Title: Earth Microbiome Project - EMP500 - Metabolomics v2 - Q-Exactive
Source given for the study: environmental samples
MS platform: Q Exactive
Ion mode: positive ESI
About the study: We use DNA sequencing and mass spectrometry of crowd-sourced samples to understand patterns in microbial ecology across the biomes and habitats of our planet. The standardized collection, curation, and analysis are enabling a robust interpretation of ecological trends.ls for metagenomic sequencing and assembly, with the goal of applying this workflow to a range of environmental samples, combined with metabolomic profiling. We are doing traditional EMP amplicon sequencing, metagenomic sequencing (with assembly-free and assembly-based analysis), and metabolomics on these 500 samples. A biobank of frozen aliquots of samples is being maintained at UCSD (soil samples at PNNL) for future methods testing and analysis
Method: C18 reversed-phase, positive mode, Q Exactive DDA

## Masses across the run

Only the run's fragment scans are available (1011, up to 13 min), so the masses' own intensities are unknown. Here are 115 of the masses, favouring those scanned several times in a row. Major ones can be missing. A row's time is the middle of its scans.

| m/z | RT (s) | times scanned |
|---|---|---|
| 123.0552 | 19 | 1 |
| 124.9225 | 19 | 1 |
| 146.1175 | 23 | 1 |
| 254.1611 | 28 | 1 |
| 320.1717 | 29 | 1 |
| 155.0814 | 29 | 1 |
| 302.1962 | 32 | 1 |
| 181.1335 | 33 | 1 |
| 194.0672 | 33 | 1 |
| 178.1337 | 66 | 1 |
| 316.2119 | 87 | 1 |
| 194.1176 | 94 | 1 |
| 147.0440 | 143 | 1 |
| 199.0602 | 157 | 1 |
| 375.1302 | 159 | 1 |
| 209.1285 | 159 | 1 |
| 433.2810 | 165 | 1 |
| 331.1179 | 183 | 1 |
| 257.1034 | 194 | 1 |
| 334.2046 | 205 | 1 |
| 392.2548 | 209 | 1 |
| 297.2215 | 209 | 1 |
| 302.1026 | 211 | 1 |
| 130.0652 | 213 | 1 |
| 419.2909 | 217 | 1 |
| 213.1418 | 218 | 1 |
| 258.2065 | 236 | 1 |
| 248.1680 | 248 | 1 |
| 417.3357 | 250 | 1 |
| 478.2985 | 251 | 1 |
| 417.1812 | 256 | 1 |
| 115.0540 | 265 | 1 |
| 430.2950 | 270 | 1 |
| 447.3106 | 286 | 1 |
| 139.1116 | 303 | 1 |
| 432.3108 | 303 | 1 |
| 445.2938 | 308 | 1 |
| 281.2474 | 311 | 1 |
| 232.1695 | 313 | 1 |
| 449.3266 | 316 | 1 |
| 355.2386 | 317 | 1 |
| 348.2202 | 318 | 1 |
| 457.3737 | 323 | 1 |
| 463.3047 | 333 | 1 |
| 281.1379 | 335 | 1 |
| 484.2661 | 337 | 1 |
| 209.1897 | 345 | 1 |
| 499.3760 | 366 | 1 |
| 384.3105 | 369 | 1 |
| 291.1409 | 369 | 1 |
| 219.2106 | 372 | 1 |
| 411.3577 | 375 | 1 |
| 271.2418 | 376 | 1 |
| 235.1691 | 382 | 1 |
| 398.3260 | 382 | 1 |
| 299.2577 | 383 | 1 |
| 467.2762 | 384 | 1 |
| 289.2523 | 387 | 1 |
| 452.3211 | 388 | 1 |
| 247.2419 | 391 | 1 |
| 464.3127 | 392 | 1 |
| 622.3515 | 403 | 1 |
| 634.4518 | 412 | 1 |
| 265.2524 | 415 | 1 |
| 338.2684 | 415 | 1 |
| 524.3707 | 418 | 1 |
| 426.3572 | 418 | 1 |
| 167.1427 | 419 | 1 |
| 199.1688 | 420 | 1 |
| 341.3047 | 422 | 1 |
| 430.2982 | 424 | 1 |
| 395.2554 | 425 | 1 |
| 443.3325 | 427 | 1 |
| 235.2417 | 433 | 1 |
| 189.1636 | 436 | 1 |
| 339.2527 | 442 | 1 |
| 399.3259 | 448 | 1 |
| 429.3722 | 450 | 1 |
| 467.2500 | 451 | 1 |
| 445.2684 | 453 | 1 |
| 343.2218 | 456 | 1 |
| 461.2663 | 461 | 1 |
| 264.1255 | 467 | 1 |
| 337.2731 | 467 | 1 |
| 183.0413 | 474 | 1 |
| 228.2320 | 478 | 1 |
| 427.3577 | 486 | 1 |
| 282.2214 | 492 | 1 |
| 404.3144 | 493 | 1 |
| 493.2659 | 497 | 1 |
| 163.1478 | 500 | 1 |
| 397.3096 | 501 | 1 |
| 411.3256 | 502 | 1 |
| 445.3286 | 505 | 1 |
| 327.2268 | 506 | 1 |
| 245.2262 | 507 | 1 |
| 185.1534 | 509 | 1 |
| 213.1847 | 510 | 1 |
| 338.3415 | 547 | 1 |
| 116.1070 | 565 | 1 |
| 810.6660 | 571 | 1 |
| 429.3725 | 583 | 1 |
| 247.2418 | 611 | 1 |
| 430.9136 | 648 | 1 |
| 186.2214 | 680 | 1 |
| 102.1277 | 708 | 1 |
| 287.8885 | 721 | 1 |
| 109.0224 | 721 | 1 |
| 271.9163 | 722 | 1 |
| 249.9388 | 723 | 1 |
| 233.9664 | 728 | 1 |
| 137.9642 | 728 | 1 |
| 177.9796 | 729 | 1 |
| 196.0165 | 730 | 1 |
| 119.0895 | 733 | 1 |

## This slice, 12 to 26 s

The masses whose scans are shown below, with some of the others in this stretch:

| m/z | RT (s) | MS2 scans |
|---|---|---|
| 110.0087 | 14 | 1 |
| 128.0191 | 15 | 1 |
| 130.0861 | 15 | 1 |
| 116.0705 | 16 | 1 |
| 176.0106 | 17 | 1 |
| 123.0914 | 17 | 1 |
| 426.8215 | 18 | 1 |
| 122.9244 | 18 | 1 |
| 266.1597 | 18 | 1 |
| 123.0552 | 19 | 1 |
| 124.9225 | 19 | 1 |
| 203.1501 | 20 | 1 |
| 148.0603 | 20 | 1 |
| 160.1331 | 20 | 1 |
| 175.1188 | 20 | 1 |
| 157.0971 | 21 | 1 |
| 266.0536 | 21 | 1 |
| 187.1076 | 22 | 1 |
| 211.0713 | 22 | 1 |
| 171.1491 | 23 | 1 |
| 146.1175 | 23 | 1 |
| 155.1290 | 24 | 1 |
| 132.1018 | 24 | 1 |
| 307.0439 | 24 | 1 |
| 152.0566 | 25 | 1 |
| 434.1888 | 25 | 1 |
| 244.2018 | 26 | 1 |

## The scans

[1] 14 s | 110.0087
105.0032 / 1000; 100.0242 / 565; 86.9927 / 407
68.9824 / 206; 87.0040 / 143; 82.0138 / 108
Reads as magnesium adduct ion (MgC3H4NO2+). (p = 0.97)

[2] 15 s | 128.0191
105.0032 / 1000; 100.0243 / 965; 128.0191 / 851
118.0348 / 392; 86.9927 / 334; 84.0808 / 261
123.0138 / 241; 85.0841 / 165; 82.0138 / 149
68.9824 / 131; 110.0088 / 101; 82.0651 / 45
Reads as magnesium adduct ion (MgC3H6NO3+). (p = 0.73)

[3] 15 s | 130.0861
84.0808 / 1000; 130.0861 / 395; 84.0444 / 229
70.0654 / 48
[M+H]+ of C6H11NO2; best candidate, uncertain: Pipecolic acid, O=C(O)C1CCCCN1. (p = 0.70). Class: Carboxylic acids and derivatives.
Ranked candidates for C6H11NO2 [M+H]+: Pipecolic acid, O=C(O)C1CCCCN1, p=70%; something else, p=30%
Peak formulas, by exact mass: m/z 130.0861 C6H12NO2+ precursor; m/z 84.0808 C5H10N+ loss of CH2O2; m/z 84.0444 C4H6NO+ loss of C2H6O; m/z 70.0654 C4H8N+ loss of C2H4O2

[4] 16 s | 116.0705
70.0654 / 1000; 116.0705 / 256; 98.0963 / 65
The ion is C5H10NO2+. (p = 1.00). Class: Carboxylic acids and derivatives. May be an in-source fragment.
Peak formulas, by exact mass: m/z 116.0705 C5H10NO2+ precursor; m/z 70.0654 C4H8N+ loss of CH2O2

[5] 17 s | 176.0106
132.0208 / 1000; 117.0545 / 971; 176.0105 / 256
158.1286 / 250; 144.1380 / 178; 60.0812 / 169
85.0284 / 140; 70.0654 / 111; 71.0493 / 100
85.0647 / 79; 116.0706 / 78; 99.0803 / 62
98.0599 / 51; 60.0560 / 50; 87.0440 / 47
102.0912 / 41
Ion formula probably C7H7KNO2+. This ion alone may not settle the call.

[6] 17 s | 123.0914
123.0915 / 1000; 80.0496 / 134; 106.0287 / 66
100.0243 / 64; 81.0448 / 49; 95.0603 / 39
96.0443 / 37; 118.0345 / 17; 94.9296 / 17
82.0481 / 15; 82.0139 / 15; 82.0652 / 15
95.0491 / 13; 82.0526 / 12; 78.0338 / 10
Likely formula C7H10N2 ([M+H]+, ion C7H11N2+). (p = 0.94).
Peak formulas, by exact mass: m/z 123.0915 C7H11N2+ precursor; m/z 95.0603 C5H7N2+ loss of C2H4; m/z 82.0652 C5H8N+ loss of C2H3N; m/z 81.0448 C4H5N2+ loss of C3H6; m/z 80.0496 C5H6N+ loss of C2H5N; m/z 78.0338 C5H4N+ loss of C2H7N

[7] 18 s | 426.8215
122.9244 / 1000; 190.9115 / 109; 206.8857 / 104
Reads as inorganic or metal-containing ion. (p = 0.80)

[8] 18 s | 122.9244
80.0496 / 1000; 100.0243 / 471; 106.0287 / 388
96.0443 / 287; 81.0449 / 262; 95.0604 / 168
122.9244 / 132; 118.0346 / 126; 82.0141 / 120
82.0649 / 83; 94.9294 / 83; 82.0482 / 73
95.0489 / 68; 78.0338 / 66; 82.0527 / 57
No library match. No formula scored well.

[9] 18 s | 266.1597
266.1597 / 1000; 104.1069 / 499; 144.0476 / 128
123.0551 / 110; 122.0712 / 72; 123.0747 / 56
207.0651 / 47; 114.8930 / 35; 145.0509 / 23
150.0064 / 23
Likely formula C11H24NO6 ([M]+, ion C11H24NO6+). (p = 0.79).
Ranked candidates for C11H24NO6 [M]+: C[N+](C)(C)CCOC1OC(CO)C(O)C(O)C1O, p=52%; C[N+](C)(C)CCOCC1OC(O)C(O)C(O)C1O, p=7%; C[N+](C)(C)CCOC1(CO)OC(CO)C(O)C1O (in silico), p=3%; something else, p=38%
Peak formulas, by exact mass: m/z 266.1597 C11H24NO6+ precursor; m/z 104.1069 C5H14NO+

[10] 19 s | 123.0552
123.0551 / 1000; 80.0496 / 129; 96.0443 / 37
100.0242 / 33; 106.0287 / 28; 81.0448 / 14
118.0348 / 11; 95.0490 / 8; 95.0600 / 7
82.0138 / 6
The ion is C6H7N2O+. (p = 1.00).
Peak formulas, by exact mass: m/z 123.0551 C6H7N2O+ precursor; m/z 106.0287 C6H4NO+ loss of NH3; m/z 96.0443 C5H6NO+ loss of HCN; m/z 95.0600 C5H7N2+ loss of CO; m/z 81.0448 C4H5N2+ loss of C2H2O; m/z 80.0496 C5H6N+ loss of HNCO

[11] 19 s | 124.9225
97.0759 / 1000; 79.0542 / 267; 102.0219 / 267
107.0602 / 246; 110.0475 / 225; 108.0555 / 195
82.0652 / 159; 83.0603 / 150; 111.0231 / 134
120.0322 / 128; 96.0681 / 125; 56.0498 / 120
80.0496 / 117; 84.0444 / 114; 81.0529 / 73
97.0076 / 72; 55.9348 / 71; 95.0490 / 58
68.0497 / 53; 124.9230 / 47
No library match. No formula scored well.

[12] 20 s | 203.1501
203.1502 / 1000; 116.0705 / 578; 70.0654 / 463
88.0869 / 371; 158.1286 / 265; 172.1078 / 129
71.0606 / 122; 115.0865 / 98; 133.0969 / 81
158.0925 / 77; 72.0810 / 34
[M+H]+ of C8H18N4O2; best candidate, uncertain: Symmetric dimethylarginine, CN=C(NC)NCCCC(N)C(=O)O. (p = 0.53). Class: Carboxylic acids and derivatives.
Ranked candidates for C8H18N4O2 [M+H]+: Symmetric dimethylarginine, CN=C(NC)NCCCC(N)C(=O)O, p=53%; N,N-dimethylarginine, [H]N=C(NCCCC(N)C(=O)O)N(C)C, p=12%; something else, p=35%
Peak formulas, by exact mass: m/z 203.1502 C8H19N4O2+ precursor; m/z 172.1078 C7H14N3O2+ loss of CH5N; m/z 158.1286 C7H16N3O+ loss of CH3NO; m/z 158.0925 C6H12N3O2+ loss of C2H7N; m/z 133.0969 C5H13N2O2+ loss of C3H6N2; m/z 116.0705 C5H10NO2+ loss of C3H9N3; m/z 115.0865 C5H11N2O+ loss of C3H8N2O; m/z 88.0869 C3H10N3+; m/z 72.0810 C4H10N+; m/z 71.0606 C3H7N2+; m/z 70.0654 C4H8N+

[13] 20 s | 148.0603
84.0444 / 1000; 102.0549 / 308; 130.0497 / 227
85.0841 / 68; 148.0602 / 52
[M+H]+ of glutamic acid (C5H9NO4); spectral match. NC(CCC(=O)O)C(=O)O No standard was run, so an isomer is possible.
Peak formulas, by exact mass: m/z 148.0602 C5H10NO4+ precursor; m/z 130.0497 C5H8NO3+ loss of H2O; m/z 102.0549 C4H8NO2+ loss of CH2O2; m/z 84.0444 C4H6NO+ loss of CH2O2 + H2O

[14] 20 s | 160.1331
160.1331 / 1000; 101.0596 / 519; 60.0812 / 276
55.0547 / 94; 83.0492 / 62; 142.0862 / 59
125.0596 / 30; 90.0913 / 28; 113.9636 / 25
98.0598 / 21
The ion is C8H18NO2+. (p = 1.00).
Peak formulas, by exact mass: m/z 160.1331 C8H18NO2+ precursor; m/z 101.0596 C5H9O2+ loss of C3H9N; m/z 98.0598 C5H8NO+; m/z 90.0913 C4H12NO+ loss of C4H6O; m/z 83.0492 C5H7O+; m/z 60.0812 C3H10N+; m/z 55.0547 C4H7+

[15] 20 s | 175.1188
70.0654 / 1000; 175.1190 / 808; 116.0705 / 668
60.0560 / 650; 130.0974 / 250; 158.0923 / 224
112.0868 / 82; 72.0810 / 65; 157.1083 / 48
C6H14N4O2, seen as [M+H]+. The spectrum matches Arginine, N=C(N)NCCCC(N)C(=O)O (MSI level 2).
Peak formulas, by exact mass: m/z 175.1190 C6H15N4O2+ precursor; m/z 158.0923 C6H12N3O2+ loss of NH3; m/z 157.1083 C6H13N4O+ loss of H2O; m/z 130.0974 C5H12N3O+ loss of CH3NO; m/z 116.0705 C5H10NO2+ (*CCCC(N)C(=O)O); m/z 112.0868 C5H10N3+ loss of CH5NO2; m/z 72.0810 C4H10N+; m/z 70.0654 C4H8N+

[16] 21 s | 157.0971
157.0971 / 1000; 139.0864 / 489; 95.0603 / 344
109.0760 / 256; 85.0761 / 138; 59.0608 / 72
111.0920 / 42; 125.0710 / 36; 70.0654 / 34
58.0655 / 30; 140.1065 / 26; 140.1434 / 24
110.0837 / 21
Likely formula C7H12N2O2 ([M+H]+, ion C7H13N2O2+). (p = 0.94).
Ranked candidates for C7H12N2O2 [M+H]+: Cn1cncc1CC(O)CO (in silico), p=12%; Cc1[nH]cnc1CC(O)CO (in silico), p=3%; Cn1cnc(CC(O)CO)c1 (in silico), p=3%; something else, p=82%
Peak formulas, by exact mass: m/z 157.0971 C7H13N2O2+ precursor; m/z 139.0864 C7H11N2O+ loss of H2O; m/z 125.0710 C6H9N2O+ loss of CH4O; m/z 111.0920 C6H11N2+ loss of CH2O2; m/z 109.0760 C6H9N2+ loss of CH4O2; m/z 95.0603 C5H7N2+ loss of C2H6O2; m/z 85.0761 C4H9N2+ loss of C3H4O2; m/z 70.0654 C4H8N+ loss of C3H5NO2; m/z 59.0608 C2H7N2+ loss of C5H6O2; m/z 58.0655 C3H8N+ loss of C4H5NO2

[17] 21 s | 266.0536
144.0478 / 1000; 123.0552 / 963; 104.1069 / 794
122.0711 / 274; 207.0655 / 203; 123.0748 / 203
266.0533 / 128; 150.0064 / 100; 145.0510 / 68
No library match. No formula scored well. Small ions: 123.0552 C6H7N2O+, 122.0711 C6H8N3+.

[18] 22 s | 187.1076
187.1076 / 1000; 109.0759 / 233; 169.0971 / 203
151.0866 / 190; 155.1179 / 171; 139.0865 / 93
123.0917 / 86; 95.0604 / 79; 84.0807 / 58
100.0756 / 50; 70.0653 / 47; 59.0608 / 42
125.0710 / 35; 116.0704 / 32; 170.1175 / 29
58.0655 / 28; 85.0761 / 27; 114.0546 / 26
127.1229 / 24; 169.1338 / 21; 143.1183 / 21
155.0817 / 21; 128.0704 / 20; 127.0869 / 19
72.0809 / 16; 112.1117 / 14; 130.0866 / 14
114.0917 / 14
Likely formula C8H14N2O3 ([M+H]+, ion C8H15N2O3+). (p = 0.86).
Peak formulas, by exact mass: m/z 187.1076 C8H15N2O3+ precursor; m/z 169.0971 C8H13N2O2+ loss of H2O; m/z 155.0817 C7H11N2O2+ loss of CH4O; m/z 151.0866 C8H11N2O+ loss of 2 H2O; m/z 143.1183 C7H15N2O+ loss of CO2; m/z 139.0865 C7H11N2O+ loss of CH4O2; m/z 130.0866 C6H12NO2+ loss of C2H3NO; m/z 128.0704 C6H10NO2+ loss of C2H5NO; m/z 127.0869 C6H11N2O+ loss of C2H4O2; m/z 125.0710 C6H9N2O+ loss of C2H6O2; m/z 123.0917 C7H11N2+ loss of CH2O2 + H2O; m/z 116.0704 C5H10NO2+ loss of C3H5NO; m/z 114.0917 C6H12NO+ loss of C2H3NO2; m/z 114.0546 C5H8NO2+ loss of C3H7NO; m/z 112.1117 C7H14N+ loss of CHNO3; m/z 109.0759 C6H9N2+ loss of C2H6O3; m/z 100.0756 C5H10NO+ loss of C3H5NO2; m/z 95.0604 C5H7N2+ loss of C3H8O3; m/z 85.0761 C4H9N2+; m/z 84.0807 C5H10N+; m/z 72.0809 C4H10N+; m/z 70.0653 C4H8N+; m/z 59.0608 C2H7N2+; m/z 58.0655 C3H8N+

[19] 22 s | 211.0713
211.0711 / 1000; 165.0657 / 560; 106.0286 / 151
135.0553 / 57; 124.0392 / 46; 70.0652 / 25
[M+H]+ of C9H10N2O4; best candidate, uncertain: 2-hydroxy-3-(pyridine-3-carbonylamino)propanoic acid, O=C(NCC(O)C(=O)O)c1cccnc1. (p = 0.67).
Ranked candidates for C9H10N2O4 [M+H]+: 2-hydroxy-3-(pyridine-3-carbonylamino)propanoic acid, O=C(NCC(O)C(=O)O)c1cccnc1, p=67%; something else, p=33%
Peak formulas, by exact mass: m/z 211.0711 C9H11N2O4+ precursor; m/z 165.0657 C8H9N2O2+ loss of CH2O2; m/z 135.0553 C7H7N2O+ loss of C2H4O3; m/z 124.0392 C6H6NO2+ loss of C3H5NO2; m/z 106.0286 C6H4NO+; m/z 70.0652 C4H8N+

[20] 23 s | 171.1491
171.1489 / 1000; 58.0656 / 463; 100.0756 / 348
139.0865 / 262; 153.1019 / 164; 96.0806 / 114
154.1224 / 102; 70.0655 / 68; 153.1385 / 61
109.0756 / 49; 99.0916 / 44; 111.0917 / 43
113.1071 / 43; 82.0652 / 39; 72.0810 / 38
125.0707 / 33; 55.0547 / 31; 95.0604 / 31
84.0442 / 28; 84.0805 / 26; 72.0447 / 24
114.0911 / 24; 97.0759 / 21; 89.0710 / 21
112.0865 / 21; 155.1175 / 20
Likely formula C9H18N2O ([M+H]+, ion C9H19N2O+). (p = 0.82).
Peak formulas, by exact mass: m/z 171.1489 C9H19N2O+ precursor; m/z 155.1175 C8H15N2O+ loss of CH4; m/z 154.1224 C9H16NO+ loss of NH3; m/z 153.1385 C9H17N2+ loss of H2O; m/z 114.0911 C6H12NO+ loss of C3H7N; m/z 113.1071 C6H13N2+ loss of C3H6O; m/z 111.0917 C6H11N2+ loss of C3H8O; m/z 109.0756 C6H9N2+; m/z 100.0756 C5H10NO+ loss of C4H9N; m/z 99.0916 C5H11N2+ loss of C4H8O; m/z 97.0759 C5H9N2+ loss of C4H10O; m/z 96.0806 C6H10N+ loss of C3H9NO; m/z 89.0710 C3H9N2O+ loss of C6H10; m/z 84.0805 C5H10N+ loss of C4H9NO; m/z 84.0442 C4H6NO+ loss of C5H13N; m/z 82.0652 C5H8N+ loss of C4H11NO; m/z 72.0810 C4H10N+ loss of C5H9NO; m/z 72.0447 C3H6NO+ loss of C6H13N; m/z 70.0655 C4H8N+; m/z 58.0656 C3H8N+; m/z 55.0547 C4H7+

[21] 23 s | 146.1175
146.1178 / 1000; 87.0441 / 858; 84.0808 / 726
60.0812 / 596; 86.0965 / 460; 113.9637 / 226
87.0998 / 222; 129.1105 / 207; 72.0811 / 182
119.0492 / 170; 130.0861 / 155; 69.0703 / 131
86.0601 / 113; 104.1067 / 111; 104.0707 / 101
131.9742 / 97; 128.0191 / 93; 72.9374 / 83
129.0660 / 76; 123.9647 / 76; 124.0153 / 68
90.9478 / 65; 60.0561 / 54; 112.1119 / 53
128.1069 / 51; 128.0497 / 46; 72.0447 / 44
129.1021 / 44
The ion is C7H16NO2+. (p = 1.00).
Peak formulas, by exact mass: m/z 146.1178 C7H16NO2+ precursor; m/z 130.0861 C6H12NO2+ loss of CH4; m/z 128.1069 C7H14NO+ loss of H2O; m/z 104.1067 C5H14NO+ loss of C2H2O; m/z 104.0707 C4H10NO2+ loss of C3H6; m/z 87.0441 C4H7O2+ loss of C3H9N; m/z 86.0965 C5H12N+ loss of C2H4O2; m/z 86.0601 C4H8NO+ loss of C3H8O; m/z 84.0808 C5H10N+ loss of C2H6O2; m/z 72.0811 C4H10N+ loss of C3H6O2; m/z 72.0447 C3H6NO+ loss of C4H10O; m/z 69.0703 C5H9+ loss of C2H7NO2; m/z 60.0812 C3H10N+ loss of C4H6O2

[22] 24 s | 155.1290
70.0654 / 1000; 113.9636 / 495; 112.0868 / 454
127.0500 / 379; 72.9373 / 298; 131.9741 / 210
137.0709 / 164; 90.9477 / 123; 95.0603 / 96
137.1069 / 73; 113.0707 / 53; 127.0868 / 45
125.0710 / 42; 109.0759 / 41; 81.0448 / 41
Likely formula C7H14N4 ([M+H]+, ion C7H15N4+).

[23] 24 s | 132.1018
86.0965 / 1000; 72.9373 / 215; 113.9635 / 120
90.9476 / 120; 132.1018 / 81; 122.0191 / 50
Likely formula C6H13NO2 ([M+H]+, ion C6H14NO2+). (p = 0.97).
Ranked candidates for C6H13NO2 [M+H]+: Leucine, CC(C)CC(N)C(=O)O, p=23%; Isoleucine, CCC(C)C(N)C(=O)O, p=12%; Norleucine, CCCCC(N)C(=O)O, p=5%; something else, p=60%
Peak formulas, by exact mass: m/z 132.1018 C6H14NO2+ precursor; m/z 86.0965 C5H12N+ loss of CH2O2

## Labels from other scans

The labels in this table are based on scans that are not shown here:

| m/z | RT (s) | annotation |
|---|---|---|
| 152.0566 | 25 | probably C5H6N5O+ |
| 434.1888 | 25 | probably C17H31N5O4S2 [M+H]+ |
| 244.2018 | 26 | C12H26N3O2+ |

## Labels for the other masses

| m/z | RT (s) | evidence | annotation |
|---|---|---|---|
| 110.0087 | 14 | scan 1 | probably a magnesium adduct ion |
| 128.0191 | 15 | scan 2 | probably a magnesium adduct ion |
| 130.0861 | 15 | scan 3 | tentatively Pipecolic acid, C6H11NO2 [M+H]+ |
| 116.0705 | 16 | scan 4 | C5H10NO2+ |
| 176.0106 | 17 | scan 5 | tentatively C7H7KNO2+ |
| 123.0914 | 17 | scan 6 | probably C7H10N2 [M+H]+ |
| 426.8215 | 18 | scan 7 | probably an inorganic or metal-containing ion |
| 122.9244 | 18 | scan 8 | unknown |
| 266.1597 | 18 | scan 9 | probably C11H24NO6 [M]+ |
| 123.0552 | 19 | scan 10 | C6H7N2O+ |
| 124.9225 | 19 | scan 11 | unknown |
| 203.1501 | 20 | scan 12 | tentatively Symmetric dimethylarginine, C8H18N4O2 [M+H]+ |
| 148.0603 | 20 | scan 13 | putatively glutamic acid, C5H9NO4 [M+H]+ |
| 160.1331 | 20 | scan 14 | C8H18NO2+ |
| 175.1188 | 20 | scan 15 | putatively Arginine, C6H14N4O2 [M+H]+ |
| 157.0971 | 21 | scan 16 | probably C7H12N2O2 [M+H]+ |
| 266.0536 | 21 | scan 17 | unknown |
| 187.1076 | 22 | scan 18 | probably C8H14N2O3 [M+H]+ |
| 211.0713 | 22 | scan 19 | tentatively 2-hydroxy-3-(pyridine-3-carbonylamino)propanoic acid, C9H10N2O4 [M+H]+ |
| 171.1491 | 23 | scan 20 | probably C9H18N2O [M+H]+ |
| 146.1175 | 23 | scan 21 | C7H16NO2+ |
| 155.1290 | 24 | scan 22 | probably C7H14N4 [M+H]+ |
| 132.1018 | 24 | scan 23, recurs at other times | probably C6H13NO2 [M+H]+ (perhaps background, or a peak's tail) |
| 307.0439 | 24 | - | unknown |